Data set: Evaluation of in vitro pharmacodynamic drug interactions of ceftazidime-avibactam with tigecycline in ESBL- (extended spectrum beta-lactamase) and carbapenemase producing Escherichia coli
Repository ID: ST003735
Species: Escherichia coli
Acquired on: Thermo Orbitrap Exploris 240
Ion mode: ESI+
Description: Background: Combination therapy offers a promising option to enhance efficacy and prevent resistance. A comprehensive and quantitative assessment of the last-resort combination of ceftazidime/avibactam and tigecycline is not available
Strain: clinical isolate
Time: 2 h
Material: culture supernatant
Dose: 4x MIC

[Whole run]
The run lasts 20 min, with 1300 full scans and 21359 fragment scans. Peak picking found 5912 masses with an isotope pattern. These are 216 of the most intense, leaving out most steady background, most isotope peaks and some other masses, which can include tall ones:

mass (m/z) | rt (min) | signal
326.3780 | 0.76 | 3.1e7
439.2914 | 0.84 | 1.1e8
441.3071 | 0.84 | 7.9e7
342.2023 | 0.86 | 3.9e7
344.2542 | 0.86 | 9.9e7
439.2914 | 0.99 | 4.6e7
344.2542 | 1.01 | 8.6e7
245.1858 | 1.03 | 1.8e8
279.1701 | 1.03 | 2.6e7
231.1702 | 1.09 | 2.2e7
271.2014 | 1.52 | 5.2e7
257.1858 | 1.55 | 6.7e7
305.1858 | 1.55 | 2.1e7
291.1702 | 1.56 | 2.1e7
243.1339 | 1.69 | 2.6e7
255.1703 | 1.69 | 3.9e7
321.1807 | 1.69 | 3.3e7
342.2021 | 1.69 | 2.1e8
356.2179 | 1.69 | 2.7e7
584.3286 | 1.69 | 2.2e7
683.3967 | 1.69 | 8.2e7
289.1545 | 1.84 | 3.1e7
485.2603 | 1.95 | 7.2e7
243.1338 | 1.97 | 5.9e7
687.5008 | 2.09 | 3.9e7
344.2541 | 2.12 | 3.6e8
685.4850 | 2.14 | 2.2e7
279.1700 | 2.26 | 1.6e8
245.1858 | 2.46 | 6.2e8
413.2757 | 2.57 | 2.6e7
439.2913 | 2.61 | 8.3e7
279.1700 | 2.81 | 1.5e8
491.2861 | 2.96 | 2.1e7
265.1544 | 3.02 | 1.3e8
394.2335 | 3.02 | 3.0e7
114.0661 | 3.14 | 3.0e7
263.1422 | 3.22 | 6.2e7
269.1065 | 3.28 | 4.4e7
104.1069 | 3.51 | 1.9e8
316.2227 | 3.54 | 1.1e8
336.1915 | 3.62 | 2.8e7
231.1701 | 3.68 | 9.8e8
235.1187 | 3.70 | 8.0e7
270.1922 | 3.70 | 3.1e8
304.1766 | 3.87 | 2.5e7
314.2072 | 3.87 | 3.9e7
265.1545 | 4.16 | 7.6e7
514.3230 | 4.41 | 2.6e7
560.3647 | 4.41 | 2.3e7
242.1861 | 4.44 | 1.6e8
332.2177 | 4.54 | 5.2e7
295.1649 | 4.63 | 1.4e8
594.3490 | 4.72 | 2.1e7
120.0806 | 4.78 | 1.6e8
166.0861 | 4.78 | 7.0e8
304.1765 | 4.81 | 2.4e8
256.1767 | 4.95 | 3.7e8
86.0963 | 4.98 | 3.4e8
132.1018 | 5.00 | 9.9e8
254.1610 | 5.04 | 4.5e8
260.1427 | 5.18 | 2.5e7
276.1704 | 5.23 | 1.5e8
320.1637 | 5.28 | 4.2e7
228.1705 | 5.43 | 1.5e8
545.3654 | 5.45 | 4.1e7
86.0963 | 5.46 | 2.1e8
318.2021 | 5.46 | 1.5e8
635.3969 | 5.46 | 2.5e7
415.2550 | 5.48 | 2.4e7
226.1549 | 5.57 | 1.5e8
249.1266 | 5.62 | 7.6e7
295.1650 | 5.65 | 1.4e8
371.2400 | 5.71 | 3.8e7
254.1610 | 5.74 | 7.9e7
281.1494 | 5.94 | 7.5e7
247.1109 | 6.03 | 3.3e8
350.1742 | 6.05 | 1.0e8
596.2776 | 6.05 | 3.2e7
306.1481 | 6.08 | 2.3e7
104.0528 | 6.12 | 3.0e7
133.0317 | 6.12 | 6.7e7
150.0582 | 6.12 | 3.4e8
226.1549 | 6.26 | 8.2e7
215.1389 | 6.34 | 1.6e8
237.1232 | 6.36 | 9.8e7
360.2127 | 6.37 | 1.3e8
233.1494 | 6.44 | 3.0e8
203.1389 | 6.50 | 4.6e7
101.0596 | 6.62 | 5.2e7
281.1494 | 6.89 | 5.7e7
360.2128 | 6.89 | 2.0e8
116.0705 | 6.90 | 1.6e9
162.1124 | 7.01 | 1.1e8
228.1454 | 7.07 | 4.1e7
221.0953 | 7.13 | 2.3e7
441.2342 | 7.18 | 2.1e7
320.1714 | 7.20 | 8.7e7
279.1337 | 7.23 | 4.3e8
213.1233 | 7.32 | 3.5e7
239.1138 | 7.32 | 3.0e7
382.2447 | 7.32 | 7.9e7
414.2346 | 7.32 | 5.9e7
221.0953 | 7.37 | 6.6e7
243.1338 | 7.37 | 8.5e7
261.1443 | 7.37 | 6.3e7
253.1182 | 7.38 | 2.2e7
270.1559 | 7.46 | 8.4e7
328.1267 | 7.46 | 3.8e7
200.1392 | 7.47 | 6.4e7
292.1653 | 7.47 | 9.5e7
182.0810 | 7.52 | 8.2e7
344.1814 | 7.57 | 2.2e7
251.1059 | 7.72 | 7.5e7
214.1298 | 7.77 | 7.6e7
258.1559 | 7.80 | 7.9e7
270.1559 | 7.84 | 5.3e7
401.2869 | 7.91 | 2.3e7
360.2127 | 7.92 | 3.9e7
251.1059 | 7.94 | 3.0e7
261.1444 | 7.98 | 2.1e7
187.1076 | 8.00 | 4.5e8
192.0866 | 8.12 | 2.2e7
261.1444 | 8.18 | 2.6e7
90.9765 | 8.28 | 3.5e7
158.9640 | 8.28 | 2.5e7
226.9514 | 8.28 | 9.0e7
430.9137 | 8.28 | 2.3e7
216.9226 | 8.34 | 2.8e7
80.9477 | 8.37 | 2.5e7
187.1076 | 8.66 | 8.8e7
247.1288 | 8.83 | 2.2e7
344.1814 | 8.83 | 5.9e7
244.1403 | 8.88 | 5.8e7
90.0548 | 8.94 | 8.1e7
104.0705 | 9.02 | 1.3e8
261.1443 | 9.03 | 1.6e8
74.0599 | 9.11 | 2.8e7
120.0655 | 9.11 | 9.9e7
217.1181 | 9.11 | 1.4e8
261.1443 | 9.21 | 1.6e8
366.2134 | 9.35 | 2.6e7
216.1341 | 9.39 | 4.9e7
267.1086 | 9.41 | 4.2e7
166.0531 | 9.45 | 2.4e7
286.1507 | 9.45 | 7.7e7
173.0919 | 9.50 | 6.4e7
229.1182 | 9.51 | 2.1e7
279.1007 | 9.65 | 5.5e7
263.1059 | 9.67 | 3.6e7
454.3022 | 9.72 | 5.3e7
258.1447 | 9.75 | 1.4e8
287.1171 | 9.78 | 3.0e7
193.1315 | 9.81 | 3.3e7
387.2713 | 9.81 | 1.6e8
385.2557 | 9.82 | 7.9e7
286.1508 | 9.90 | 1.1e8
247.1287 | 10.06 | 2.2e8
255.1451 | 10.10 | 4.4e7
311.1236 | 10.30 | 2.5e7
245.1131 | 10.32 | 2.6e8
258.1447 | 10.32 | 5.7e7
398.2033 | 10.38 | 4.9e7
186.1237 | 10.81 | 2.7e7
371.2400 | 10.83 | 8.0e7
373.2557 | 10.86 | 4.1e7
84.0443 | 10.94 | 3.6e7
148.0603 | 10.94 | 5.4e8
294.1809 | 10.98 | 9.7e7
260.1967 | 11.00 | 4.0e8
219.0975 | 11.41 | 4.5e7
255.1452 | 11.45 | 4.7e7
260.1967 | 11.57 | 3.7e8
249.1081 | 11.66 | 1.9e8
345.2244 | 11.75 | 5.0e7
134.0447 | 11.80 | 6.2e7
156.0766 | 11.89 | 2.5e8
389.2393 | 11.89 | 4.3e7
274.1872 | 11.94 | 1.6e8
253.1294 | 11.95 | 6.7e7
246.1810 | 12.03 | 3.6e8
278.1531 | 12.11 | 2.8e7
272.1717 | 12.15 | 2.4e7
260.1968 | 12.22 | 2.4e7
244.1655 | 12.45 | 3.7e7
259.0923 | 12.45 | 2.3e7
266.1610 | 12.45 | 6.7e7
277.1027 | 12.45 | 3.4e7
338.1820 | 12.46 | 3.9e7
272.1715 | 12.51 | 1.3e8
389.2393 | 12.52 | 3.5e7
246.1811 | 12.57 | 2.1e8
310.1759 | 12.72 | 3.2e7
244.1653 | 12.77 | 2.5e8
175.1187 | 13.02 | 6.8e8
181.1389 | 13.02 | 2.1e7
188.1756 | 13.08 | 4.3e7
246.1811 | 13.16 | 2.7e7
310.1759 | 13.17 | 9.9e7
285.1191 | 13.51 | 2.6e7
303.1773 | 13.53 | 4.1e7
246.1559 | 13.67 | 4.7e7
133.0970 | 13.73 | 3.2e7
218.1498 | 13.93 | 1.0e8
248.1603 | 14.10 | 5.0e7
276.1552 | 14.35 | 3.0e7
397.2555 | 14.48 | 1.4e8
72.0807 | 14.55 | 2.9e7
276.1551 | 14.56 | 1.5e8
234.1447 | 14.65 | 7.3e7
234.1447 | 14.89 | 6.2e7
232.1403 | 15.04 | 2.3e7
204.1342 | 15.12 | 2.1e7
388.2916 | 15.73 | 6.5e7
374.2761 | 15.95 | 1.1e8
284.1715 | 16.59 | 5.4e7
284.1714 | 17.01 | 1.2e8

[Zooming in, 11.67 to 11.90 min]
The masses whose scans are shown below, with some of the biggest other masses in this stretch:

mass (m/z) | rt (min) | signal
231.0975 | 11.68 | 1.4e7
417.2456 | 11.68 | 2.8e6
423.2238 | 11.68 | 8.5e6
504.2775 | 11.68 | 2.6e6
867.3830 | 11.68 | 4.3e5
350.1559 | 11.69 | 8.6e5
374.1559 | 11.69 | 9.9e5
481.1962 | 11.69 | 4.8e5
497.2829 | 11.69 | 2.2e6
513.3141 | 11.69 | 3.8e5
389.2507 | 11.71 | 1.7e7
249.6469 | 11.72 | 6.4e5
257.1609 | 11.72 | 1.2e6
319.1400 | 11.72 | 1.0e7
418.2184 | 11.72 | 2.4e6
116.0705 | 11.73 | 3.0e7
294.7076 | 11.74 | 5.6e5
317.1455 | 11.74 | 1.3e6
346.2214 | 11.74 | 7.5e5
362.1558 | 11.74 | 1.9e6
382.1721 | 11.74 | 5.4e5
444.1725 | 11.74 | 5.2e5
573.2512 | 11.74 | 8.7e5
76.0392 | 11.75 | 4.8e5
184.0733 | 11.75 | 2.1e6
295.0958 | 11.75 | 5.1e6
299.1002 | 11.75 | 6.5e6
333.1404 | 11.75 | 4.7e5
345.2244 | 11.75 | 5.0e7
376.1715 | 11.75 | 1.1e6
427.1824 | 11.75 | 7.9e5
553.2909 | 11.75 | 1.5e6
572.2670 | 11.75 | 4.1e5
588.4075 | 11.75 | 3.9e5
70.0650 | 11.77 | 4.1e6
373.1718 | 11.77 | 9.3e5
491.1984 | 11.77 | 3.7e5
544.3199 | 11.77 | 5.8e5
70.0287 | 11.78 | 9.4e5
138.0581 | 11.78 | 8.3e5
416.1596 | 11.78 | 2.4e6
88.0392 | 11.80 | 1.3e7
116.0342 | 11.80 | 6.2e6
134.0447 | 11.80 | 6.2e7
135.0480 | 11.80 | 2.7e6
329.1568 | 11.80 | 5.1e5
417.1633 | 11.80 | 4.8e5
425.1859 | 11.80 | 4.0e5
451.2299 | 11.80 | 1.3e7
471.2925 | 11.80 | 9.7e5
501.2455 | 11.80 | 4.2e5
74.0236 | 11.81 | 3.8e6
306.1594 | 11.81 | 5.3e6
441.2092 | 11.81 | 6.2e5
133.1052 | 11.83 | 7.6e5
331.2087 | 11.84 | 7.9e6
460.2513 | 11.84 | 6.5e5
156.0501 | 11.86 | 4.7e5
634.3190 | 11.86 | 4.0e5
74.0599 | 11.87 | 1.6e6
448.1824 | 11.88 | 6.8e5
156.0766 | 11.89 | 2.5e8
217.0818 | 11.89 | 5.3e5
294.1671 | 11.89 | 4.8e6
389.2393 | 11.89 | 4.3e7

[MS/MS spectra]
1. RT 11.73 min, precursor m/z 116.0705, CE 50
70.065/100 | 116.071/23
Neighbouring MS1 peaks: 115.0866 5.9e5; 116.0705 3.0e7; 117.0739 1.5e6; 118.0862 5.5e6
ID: Likely Proline, O=C(O)C1CCCN1 (C5H9NO2, [M+H]+). (p = 0.73). Class: Carboxylic acids and derivatives. A better scan would help confirm this.
Chance of each structure for C5H9NO2 [M+H]+:
- Proline, O=C(O)C1CCCN1 (0.73)
- something else (0.27)
Assigned peaks:
- 116.071 = C5H10NO2+ precursor
- 70.065 = C4H8N+ pyrrolinium (proline/pyrrolidine immonium)

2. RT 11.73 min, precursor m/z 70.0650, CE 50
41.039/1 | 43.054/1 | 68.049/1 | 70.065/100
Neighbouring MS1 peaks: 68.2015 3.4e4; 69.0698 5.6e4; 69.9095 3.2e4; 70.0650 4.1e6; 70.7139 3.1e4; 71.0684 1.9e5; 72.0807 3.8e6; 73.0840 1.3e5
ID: Composition C4H8N+; not identified further. May be an in-source fragment. (p = 0.99).
Assigned peaks:
- 70.065 = C4H8N+ precursor
- 43.054 = C3H7+ (HCN lost)
- 41.039 = C3H5+ (CH3N lost)

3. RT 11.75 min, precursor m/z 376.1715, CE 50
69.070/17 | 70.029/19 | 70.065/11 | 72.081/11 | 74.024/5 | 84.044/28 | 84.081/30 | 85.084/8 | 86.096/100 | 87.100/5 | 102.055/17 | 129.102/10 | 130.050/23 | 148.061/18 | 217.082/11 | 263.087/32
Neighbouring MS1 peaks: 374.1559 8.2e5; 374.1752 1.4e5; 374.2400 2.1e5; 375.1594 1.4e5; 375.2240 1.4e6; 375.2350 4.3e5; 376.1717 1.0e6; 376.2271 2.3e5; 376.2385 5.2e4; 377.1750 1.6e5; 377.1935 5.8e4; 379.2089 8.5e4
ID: Likely formula C15H25N3O8 ([M+H]+, ion C15H26N3O8+). (p = 1.00).
Chance of each structure for C15H25N3O8 [M+H]+:
- Leu-Asp-Glu, CC(C)CC(N)C(=O)NC(CC(=O)O)C(=O)NC(CCC(=O)O)C(=O)O (0.13)
- Ile-Asp-Glu, CCC(C)C(N)C(=O)NC(CC(=O)O)C(=O)NC(CCC(=O)O)C(=O)O (0.08)
- something else (0.79)
Assigned peaks:
- 263.087 = C9H15N2O7+ (C6H11NO lost)
- 217.082 = C8H13N2O5+ (C7H13NO3 lost)
- 148.061 = C5H10NO4+
- 130.050 = C5H8NO3+
- 129.102 = C6H13N2O+
- 102.055 = C4H8NO2+
- 86.096 = C5H12N+
- 84.081 = C5H10N+
- 84.044 = C4H6NO+
- 74.024 = C2H4NO2+
- 72.081 = C4H10N+
- 70.065 = C4H8N+
- 70.029 = C3H4NO+
- 69.070 = C5H9+

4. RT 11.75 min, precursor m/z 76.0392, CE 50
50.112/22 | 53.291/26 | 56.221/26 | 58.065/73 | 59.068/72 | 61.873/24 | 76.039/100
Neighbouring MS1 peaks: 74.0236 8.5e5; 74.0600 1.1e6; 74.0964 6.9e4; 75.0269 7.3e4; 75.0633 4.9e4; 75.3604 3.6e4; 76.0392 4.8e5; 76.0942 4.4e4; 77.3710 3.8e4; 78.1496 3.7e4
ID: Ion formula probably C2H6NO2+. Much of the strong signal is not assigned to this ion.

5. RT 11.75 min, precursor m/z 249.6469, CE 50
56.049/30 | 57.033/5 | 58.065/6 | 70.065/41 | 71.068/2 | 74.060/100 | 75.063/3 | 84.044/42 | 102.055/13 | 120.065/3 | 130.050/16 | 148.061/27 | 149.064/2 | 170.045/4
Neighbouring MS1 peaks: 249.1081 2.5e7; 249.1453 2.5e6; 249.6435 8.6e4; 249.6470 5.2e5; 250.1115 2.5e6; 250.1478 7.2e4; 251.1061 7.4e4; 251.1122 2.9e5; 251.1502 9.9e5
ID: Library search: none. No formula scored well. The spectrum may be mixed.

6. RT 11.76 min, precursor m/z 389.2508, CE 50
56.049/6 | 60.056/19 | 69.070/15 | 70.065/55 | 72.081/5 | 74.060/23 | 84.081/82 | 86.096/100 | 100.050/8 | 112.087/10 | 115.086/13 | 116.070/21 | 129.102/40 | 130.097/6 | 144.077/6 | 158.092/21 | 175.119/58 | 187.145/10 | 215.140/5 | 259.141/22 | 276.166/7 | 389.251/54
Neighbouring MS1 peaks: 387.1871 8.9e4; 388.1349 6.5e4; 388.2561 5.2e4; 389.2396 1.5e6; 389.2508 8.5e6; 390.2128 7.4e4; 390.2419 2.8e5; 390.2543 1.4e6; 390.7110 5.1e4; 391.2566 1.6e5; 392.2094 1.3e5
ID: Tentatively Ile-Thr-Arg, CCC(C)C(N)C(=O)NC(C(=O)NC(CCCN=C(N)N)C(=O)O)C(C)O or a related isomer (C16H32N6O5, [M+H]+). (p = 0.52).
Chance of each structure for C16H32N6O5 [M+H]+:
- Ile-Thr-Arg, CCC(C)C(N)C(=O)NC(C(=O)NC(CCCN=C(N)N)C(=O)O)C(C)O (0.33)
- leucylthreonylarginine, CC(C)CC(N)C(=O)NC(C(=O)NC(CCCN=C(N)N)C(=O)O)C(C)O (0.03)
- something else (0.64)
Assigned peaks:
- 389.251 = C16H33N6O5+ precursor
- 276.166 = C10H22N5O4+ (C6H11NO lost)
- 259.141 = C10H19N4O4+ (C6H14N2O lost)
- 215.140 = C10H19N2O3+ (C6H14N4O2 lost)
- 187.145 = C9H19N2O2+
- 175.119 = C6H15N4O2+
- 158.092 = C6H12N3O2+
- 144.077 = C5H10N3O2+
- 130.097 = C5H12N3O+
- 129.102 = C6H13N2O+
- 116.070 = C5H10NO2+
- 115.086 = C5H11N2O+
- 112.087 = C5H10N3+
- 100.050 = C3H6N3O+
- 86.096 = C5H12N+
- 84.081 = C5H10N+
- 74.060 = C3H8NO+
- 72.081 = C4H10N+
- 70.065 = C4H8N+
- 69.070 = C5H9+
- 56.049 = C3H6N+

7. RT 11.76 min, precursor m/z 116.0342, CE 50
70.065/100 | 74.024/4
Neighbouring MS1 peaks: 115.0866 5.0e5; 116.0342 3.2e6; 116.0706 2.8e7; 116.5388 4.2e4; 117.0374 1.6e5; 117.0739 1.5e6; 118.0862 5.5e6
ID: Composition C4H6NO3+; not identified further. This ion alone may not settle the call. Much of the strong signal is not assigned to this ion. The spectrum may be mixed.

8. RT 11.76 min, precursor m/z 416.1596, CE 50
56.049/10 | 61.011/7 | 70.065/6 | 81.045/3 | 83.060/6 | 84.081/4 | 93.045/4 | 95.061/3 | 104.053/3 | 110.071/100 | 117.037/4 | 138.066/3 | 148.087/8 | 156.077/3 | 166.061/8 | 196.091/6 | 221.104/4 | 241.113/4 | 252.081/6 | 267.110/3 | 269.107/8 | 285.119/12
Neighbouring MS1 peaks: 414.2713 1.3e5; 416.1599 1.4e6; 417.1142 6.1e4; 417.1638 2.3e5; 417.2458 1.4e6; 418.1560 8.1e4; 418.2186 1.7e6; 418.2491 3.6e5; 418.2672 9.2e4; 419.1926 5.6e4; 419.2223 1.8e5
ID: Tentatively CSCCC(N)C(=O)NC(Cc1cnc[nH]1)C(=O)NC(CCC(=O)O)C(=O)O or a related isomer (C16H25N5O6S, [M+H]+). (p = 0.63). Class: Polypeptides.
Assigned peaks:
- 285.119 = C11H17N4O5+ (C5H9NOS lost)
- 269.107 = C11H17N4O2S+ (C5H9NO4 lost)
- 196.091 = C9H14N3S+
- 166.061 = C7H8N3O2+
- 148.087 = C8H10N3+
- 117.037 = C5H9OS+
- 110.071 = C5H8N3+
- 84.081 = C5H10N+
- 83.060 = C4H7N2+
- 70.065 = C4H8N+
- 61.011 = C2H5S+
- 56.049 = C3H6N+

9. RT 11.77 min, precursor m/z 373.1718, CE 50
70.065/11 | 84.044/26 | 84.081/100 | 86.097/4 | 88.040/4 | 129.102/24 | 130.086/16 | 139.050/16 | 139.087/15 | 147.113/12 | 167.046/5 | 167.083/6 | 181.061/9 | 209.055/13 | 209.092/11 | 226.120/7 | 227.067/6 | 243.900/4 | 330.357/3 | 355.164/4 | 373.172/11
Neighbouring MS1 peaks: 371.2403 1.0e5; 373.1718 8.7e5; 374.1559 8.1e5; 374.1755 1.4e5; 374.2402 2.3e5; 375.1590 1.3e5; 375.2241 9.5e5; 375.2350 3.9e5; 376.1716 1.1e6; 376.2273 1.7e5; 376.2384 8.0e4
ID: Tentatively Glu-Asp-Lys, NCCCCC(NC(=O)C(CC(=O)O)NC(=O)C(N)CCC(=O)O)C(=O)O or a related isomer (C15H26N4O8, [M+H-H2O]+). (p = 0.53).
Chance of each structure:
- Glu-Asp-Lys, NCCCCC(NC(=O)C(CC(=O)O)NC(=O)C(N)CCC(=O)O)C(=O)O as [M+H-H2O]+ (0.22)
- PyroGlu-Asp-Lys, NCCCCC(NC(=O)C(CC(=O)O)NC(=O)C1CCC(=O)N1)C(=O)O as [M+H]+ (0.20)
- something else (0.58)
Assigned peaks:
- 373.172 = C15H25N4O7+ precursor
- 209.092 = C10H13N2O3+ (C5H12N2O4 lost)
- 209.055 = C9H9N2O4+ (C6H16N2O3 lost)
- 181.061 = C8H9N2O3+ (C7H16N2O4 lost)
- 167.046 = C7H7N2O3+
- 147.113 = C6H15N2O2+
- 139.087 = C7H11N2O+
- 139.050 = C6H7N2O2+
- 130.086 = C6H12NO2+
- 129.102 = C6H13N2O+
- 88.040 = C3H6NO2+
- 84.081 = C5H10N+
- 84.044 = C4H6NO+
- 70.065 = C4H8N+

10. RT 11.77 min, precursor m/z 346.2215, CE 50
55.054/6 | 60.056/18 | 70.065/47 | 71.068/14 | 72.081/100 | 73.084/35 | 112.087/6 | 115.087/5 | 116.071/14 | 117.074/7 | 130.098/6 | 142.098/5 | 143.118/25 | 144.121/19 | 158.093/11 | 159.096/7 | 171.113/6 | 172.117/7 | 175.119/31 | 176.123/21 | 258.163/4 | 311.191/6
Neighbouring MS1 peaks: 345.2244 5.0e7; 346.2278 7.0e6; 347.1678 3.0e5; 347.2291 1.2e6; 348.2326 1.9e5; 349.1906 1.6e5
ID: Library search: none. No formula scored well. Low-mass fragments fit 171.113 C8H15N2O2+, 158.093 C6H12N3O2+, 143.118 C7H15N2O+, 130.098 C5H12N3O+, 116.071 C5H10NO2+, 112.087 C5H10N3+, 72.081 C4H10N+, 70.065 C4H8N+, 55.054 C4H7+. Commonly read as 70.065 (proline immonium), though other structures fit. The spectrum may be mixed.

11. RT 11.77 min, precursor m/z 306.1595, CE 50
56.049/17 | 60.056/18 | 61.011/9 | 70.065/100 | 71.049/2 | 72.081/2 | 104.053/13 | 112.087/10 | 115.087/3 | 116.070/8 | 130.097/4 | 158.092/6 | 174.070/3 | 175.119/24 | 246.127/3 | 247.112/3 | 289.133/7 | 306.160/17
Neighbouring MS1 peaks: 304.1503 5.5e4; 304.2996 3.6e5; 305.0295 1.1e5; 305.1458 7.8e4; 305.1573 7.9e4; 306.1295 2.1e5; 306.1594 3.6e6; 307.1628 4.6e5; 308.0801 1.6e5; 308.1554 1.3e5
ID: Tentatively methionylarginine, CSCCC(N)C(=O)NC(CCCNC(=N)N)C(=O)O or a related isomer (C11H23N5O3S, [M+H]+). (p = 0.51).
Chance of each structure for C11H23N5O3S [M+H]+:
- methionylarginine, CSCCC(N)C(=O)NC(CCCNC(=N)N)C(=O)O (0.20)
- Arginylmethionine, CSCCC(NC(=O)C(N)CCCNC(=N)N)C(=O)O (0.10)
- something else (0.70)
Assigned peaks:
- 306.160 = C11H24N5O3S+ precursor
- 289.133 = C11H21N4O3S+ (NH3 lost)
- 175.119 = C6H15N4O2+ (C5H9NOS lost)
- 158.092 = C6H12N3O2+ (C5H12N2OS lost)
- 130.097 = C5H12N3O+ (C6H12N2O2S lost)
- 116.070 = C5H10NO2+ (C6H14N4OS lost)
- 112.087 = C5H10N3+ (C6H14N2O3S lost)
- 104.053 = C4H10NS+
- 70.065 = C4H8N+
- 61.011 = C2H5S+
- 56.049 = C3H6N+

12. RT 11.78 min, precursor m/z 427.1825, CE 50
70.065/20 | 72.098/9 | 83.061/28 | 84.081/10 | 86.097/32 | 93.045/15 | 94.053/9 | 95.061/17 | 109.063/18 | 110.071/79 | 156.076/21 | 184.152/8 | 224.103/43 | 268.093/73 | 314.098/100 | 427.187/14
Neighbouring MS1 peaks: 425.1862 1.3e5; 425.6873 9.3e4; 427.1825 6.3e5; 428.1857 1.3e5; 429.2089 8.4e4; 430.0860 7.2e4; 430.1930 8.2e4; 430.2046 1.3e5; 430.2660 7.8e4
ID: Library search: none. Ranked ion formulas (unconfirmed): C18H27N4O8+ 0.28. Losses from the precursor: C8H13NO5 to 224.103. Low-mass fragments fit 110.071 C5H8N3+, 95.061 C5H7N2+, 93.045 C5H5N2+, 86.097 C5H12N+, 84.081 C5H10N+, 83.061 C4H7N2+, 70.065 C4H8N+. Commonly read as 110.071 (histidine immonium), 86.097 (leucine or isoleucine immonium), 70.065 (proline immonium), though other structures fit.

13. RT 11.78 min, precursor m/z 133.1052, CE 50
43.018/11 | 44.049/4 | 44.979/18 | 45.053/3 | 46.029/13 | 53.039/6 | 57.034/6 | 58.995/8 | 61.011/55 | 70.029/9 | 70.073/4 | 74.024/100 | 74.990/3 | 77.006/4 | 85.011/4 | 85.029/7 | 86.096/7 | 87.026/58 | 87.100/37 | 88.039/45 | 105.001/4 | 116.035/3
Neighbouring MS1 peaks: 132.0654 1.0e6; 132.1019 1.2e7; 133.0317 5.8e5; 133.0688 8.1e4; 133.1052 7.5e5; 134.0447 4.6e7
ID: Likely formula C6H13NO2 ([M+H]+, ion C6H14NO2+). What was isolated is the M+1 isotope of that ion. (p = 0.77)

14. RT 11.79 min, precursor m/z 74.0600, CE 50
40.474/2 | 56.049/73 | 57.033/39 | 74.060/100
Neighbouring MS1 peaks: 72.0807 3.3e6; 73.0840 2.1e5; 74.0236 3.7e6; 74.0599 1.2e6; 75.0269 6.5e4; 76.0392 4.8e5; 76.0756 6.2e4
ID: Likely formula C3H7NO ([M+H]+, ion C3H8NO+). (p = 0.89) The spectrum may be mixed.
Chance of each structure for C3H7NO [M+H]+:
- Aminoacetone, CC(=O)CN (0.39)
- Propanamide, CCC(N)=O (0.09)
- 2-aminoprop-2-en-1-ol, C=C(N)CO (0.03)
- something else (0.49)
Assigned peaks:
- 74.060 = C3H8NO+ precursor
- 57.033 = C3H5O+ (NH3 lost)
- 56.049 = C3H6N+ (H2O lost)

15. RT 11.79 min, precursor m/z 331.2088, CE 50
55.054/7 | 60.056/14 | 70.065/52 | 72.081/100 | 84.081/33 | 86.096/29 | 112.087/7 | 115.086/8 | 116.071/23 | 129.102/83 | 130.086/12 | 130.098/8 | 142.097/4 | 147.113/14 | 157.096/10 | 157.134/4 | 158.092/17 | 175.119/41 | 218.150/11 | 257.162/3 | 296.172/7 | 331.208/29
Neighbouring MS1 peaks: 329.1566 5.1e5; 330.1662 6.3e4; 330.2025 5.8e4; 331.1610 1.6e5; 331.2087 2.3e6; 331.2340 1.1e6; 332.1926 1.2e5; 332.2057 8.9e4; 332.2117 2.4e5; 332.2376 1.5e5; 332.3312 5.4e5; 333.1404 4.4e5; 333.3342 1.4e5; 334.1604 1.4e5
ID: Tentatively glycylvalylarginine, CC(C)C(NC(=O)CN)C(=O)NC(CCCN=C(N)N)C(=O)O or a related isomer (C13H26N6O4, [M+H]+). (p = 0.52). Class: Polypeptides.
Assigned peaks:
- 331.208 = C13H27N6O4+ precursor
- 296.172 = C13H22N5O3+ (H2O + NH3 lost)
- 218.150 = C9H20N3O3+ (C4H7N3O lost)
- 175.119 = C6H15N4O2+ (C7H12N2O2 lost)
- 158.092 = C6H12N3O2+ (C7H15N3O2 lost)
- 157.134 = C8H17N2O+ (C5H10N4O3 lost)
- 157.096 = C7H13N2O2+ (C6H14N4O2 lost)
- 147.113 = C6H15N2O2+ (C7H12N4O2 lost)
- 142.097 = C6H12N3O+ (C7H15N3O3 lost)
- 130.098 = C5H12N3O+
- 130.086 = C6H12NO2+
- 129.102 = C6H13N2O+
- 116.071 = C5H10NO2+
- 115.086 = C5H11N2O+
- 112.087 = C5H10N3+
- 86.096 = C5H12N+
- 84.081 = C5H10N+
- 72.081 = C4H10N+
- 70.065 = C4H8N+
- 55.054 = C4H7+

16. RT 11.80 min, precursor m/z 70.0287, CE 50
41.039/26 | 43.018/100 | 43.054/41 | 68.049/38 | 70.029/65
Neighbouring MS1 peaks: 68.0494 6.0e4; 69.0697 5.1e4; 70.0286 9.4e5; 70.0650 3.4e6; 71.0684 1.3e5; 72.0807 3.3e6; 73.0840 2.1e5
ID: Composition C3H4NO+; not identified further. The spectrum may be mixed.

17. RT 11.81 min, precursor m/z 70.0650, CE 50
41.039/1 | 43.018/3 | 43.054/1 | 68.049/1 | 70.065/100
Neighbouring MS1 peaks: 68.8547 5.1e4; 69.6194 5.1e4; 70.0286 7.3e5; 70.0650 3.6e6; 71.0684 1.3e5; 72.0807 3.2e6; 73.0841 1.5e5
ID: Composition C4H8N+; not identified further. May be an in-source fragment.

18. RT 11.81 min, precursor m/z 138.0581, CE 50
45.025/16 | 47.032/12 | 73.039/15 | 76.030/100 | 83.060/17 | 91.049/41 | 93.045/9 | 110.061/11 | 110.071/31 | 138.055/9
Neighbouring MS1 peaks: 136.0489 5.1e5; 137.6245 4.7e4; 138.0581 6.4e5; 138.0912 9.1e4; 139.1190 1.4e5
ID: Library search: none. No formula scored well.

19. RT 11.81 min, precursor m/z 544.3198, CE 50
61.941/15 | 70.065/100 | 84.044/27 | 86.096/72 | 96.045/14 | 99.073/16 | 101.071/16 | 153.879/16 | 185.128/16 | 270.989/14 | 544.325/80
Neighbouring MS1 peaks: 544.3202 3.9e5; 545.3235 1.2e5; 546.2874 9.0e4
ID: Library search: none. No formula scored well. Low-mass fragments fit 101.071 C4H9N2O+, 86.096 C5H12N+, 84.044 C4H6NO+, 70.065 C4H8N+. Commonly read as 86.096 (leucine or isoleucine immonium), 84.044 (glutamate or glutamine fragment), 70.065 (proline immonium), though other structures fit.

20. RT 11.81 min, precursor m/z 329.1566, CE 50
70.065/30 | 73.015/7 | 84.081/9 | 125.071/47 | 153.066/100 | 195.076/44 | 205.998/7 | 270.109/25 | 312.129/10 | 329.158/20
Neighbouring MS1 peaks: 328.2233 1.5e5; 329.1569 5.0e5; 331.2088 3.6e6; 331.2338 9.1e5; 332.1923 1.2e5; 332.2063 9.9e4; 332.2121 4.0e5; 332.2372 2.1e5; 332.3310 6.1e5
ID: Likely formula C12H20N6O5 ([M+H]+, ion C12H21N6O5+). (p = 0.79).
Chance of each structure for C12H20N6O5 [M+H]+:
- NC(N)=NCCCC1NC(=O)C(CC(=O)NCC(=O)O)NC1=O (in silico) (0.14)
- something else (0.86)
Assigned peaks:
- 329.158 = C12H21N6O5+ precursor
- 270.109 = C11H16N3O5+ (CH5N3 lost)
- 195.076 = C9H11N2O3+ (C3H10N4O2 lost)
- 153.066 = C7H9N2O2+ (C5H12N4O3 lost)
- 125.071 = C6H9N2O+
- 84.081 = C5H10N+
- 70.065 = C4H8N+

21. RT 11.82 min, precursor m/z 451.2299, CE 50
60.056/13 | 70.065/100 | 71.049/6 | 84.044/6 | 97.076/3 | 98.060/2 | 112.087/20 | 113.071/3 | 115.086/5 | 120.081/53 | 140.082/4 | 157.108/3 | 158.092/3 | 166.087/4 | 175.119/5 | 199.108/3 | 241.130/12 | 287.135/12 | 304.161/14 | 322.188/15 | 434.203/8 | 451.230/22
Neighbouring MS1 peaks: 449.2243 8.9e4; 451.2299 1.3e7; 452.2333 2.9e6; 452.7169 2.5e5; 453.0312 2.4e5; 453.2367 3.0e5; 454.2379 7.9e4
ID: Tentatively Arg-Phe-Glu, NC(N)=NCCCC(N)C(=O)NC(Cc1ccccc1)C(=O)NC(CCC(=O)O)C(=O)O or a related isomer (C20H30N6O6, [M+H]+). (p = 0.52).
Assigned peaks:
- 451.230 = C20H31N6O6+ precursor
- 434.203 = C20H28N5O6+ (NH3 lost)
- 322.188 = C15H24N5O3+ (C5H7NO3 lost)
- 304.161 = C11H22N5O5+ (C9H9NO lost)
- 287.135 = C11H19N4O5+ (C9H12N2O lost)
- 241.130 = C10H17N4O3+
- 175.119 = C6H15N4O2+
- 120.081 = C8H10N+
- 115.086 = C5H11N2O+
- 112.087 = C5H10N3+
- 84.044 = C4H6NO+
- 71.049 = C4H7O+
- 70.065 = C4H8N+

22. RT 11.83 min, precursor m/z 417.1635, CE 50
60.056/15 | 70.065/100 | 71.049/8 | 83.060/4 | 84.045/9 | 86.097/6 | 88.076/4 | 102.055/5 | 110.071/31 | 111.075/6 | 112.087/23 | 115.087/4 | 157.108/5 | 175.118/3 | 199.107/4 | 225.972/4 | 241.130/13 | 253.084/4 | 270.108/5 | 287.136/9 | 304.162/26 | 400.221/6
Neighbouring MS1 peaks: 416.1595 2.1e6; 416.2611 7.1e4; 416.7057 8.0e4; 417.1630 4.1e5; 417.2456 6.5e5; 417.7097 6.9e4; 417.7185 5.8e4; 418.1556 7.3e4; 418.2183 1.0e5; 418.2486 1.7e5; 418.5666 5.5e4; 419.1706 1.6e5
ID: Tentatively CSCCC(N)C(=O)NC(Cc1cnc[nH]1)C(=O)NC(CCC(=O)O)C(=O)O or a related isomer (C16H25N5O6S, [M+H]+). (p = 0.54) Class: Polypeptides. What was isolated is the M+1 isotope of that ion. The spectrum may be mixed.

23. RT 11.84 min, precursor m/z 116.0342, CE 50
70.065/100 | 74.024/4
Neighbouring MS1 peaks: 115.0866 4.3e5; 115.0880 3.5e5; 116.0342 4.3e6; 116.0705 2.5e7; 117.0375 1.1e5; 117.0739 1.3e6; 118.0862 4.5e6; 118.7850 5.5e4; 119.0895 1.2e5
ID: Composition C4H6NO3+; not identified further. This ion alone may not settle the call. Much of the strong signal is not assigned to this ion. The spectrum may be mixed.

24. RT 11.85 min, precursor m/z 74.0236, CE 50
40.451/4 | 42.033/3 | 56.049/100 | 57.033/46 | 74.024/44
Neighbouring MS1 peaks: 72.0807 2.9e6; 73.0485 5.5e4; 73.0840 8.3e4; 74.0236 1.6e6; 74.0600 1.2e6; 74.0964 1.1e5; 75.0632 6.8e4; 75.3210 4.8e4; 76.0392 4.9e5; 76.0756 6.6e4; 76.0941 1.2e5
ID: Composition C2H4NO2+; not identified further. May be an in-source fragment.

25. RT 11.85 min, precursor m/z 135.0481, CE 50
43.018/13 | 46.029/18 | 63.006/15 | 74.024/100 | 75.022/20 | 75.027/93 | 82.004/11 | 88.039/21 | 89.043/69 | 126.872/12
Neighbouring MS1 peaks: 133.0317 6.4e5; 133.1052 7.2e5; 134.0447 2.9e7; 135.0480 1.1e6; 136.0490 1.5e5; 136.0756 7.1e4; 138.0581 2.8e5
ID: Composition C4H8NO4+; not identified further. What was isolated is the M+1 isotope of that ion.

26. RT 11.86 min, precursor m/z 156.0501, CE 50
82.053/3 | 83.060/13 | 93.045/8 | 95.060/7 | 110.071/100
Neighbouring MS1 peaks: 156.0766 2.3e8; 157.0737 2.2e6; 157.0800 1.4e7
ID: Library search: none. No formula scored well. The spectrum may be mixed.

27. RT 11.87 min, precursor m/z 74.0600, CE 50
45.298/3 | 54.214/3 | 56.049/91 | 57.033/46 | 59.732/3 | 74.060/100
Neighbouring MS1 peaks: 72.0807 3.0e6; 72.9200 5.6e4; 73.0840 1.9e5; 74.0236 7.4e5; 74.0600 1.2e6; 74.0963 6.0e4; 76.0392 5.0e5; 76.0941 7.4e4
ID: Likely formula C3H7NO ([M+H]+, ion C3H8NO+). (p = 0.89).
Chance of each structure for C3H7NO [M+H]+:
- Aminoacetone, CC(=O)CN (0.39)
- Propanamide, CCC(N)=O (0.09)
- 2-aminoprop-2-en-1-ol, C=C(N)CO (0.03)
- something else (0.49)
Assigned peaks:
- 74.060 = C3H8NO+ precursor
- 57.033 = C3H5O+ (NH3 lost)
- 56.049 = C3H6N+ (H2O lost)

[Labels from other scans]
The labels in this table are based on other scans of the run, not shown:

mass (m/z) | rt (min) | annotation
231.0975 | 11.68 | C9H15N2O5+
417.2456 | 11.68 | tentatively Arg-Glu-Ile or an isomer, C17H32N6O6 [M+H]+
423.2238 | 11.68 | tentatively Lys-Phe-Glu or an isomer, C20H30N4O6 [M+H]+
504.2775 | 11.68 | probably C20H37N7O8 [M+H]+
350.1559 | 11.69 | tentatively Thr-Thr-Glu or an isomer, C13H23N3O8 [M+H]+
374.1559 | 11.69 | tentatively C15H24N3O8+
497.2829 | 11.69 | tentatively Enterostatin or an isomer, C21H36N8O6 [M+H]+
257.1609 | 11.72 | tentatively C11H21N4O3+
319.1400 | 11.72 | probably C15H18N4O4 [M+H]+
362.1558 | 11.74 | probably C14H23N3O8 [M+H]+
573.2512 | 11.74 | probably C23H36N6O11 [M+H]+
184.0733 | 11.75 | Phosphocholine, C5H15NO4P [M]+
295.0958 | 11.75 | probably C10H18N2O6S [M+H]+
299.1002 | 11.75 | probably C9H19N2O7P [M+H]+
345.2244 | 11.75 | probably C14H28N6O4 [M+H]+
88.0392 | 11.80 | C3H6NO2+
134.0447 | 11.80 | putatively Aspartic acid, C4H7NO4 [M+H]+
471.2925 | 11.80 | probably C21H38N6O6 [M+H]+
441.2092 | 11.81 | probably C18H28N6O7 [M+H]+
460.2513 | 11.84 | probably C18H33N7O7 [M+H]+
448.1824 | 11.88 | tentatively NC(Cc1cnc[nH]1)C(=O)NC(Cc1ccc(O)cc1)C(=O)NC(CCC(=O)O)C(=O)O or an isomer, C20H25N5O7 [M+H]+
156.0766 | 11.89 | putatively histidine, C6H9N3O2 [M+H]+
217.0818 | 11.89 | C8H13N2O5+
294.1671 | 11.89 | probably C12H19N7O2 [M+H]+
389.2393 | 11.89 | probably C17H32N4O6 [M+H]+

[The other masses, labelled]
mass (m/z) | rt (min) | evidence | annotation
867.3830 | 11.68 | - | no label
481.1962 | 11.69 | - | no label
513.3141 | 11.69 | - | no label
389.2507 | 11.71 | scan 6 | tentatively Ile-Thr-Arg or an isomer, C16H32N6O5 [M+H]+
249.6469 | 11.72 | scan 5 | no label
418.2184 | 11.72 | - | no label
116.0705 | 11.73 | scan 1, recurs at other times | likely Proline, C5H9NO2 [M+H]+ (perhaps background, or a peak's tail)
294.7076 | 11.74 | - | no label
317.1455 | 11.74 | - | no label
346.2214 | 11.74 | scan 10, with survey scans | probably an isotope peak of 345.2244
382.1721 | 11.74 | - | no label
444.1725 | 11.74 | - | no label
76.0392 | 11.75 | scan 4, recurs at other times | tentatively C2H6NO2+ (the spectrum may be mixed) (perhaps background, or a peak's tail)
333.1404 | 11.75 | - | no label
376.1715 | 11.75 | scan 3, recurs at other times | probably C15H25N3O8 [M+H]+ (perhaps background, or a peak's tail)
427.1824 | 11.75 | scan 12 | no label
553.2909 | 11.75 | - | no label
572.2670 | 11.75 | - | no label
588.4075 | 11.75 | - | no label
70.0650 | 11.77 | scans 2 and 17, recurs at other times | C4H8N+ (perhaps background, or a peak's tail)
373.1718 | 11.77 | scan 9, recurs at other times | tentatively Glu-Asp-Lys or an isomer, C15H26N4O8 [M+H-H2O]+ (perhaps background, or a peak's tail)
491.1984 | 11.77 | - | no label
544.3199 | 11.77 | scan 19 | no label
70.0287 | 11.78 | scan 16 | probably C3H4NO+ (the spectrum may be mixed)
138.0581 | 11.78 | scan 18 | no label
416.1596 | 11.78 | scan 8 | tentatively CSCCC(N)C(=O)NC(Cc1cnc[nH]1)C(=O)NC(CCC(=O)O)C(=O)O or an isomer, C16H25N5O6S [M+H]+
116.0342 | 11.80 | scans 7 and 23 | probably C4H6NO3+ (the spectrum may be mixed)
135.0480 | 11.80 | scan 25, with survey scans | probably an isotope peak of 134.0447
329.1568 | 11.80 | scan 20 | probably C12H20N6O5 [M+H]+
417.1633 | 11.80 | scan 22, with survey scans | probably an isotope peak of 416.1596
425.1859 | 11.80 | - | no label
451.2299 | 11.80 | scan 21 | tentatively Arg-Phe-Glu or an isomer, C20H30N6O6 [M+H]+
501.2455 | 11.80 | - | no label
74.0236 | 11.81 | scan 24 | probably C2H4NO2+
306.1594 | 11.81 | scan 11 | tentatively methionylarginine or an isomer, C11H23N5O3S [M+H]+
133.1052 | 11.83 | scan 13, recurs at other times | perhaps an isotope peak of C6H14NO2+ (perhaps background, or a peak's tail)
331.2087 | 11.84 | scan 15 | tentatively glycylvalylarginine or an isomer, C13H26N6O4 [M+H]+
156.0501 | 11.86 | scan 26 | no label
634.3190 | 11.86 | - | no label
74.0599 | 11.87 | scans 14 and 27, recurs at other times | probably C3H7NO [M+H]+ (the spectrum may be mixed) (perhaps background, or a peak's tail)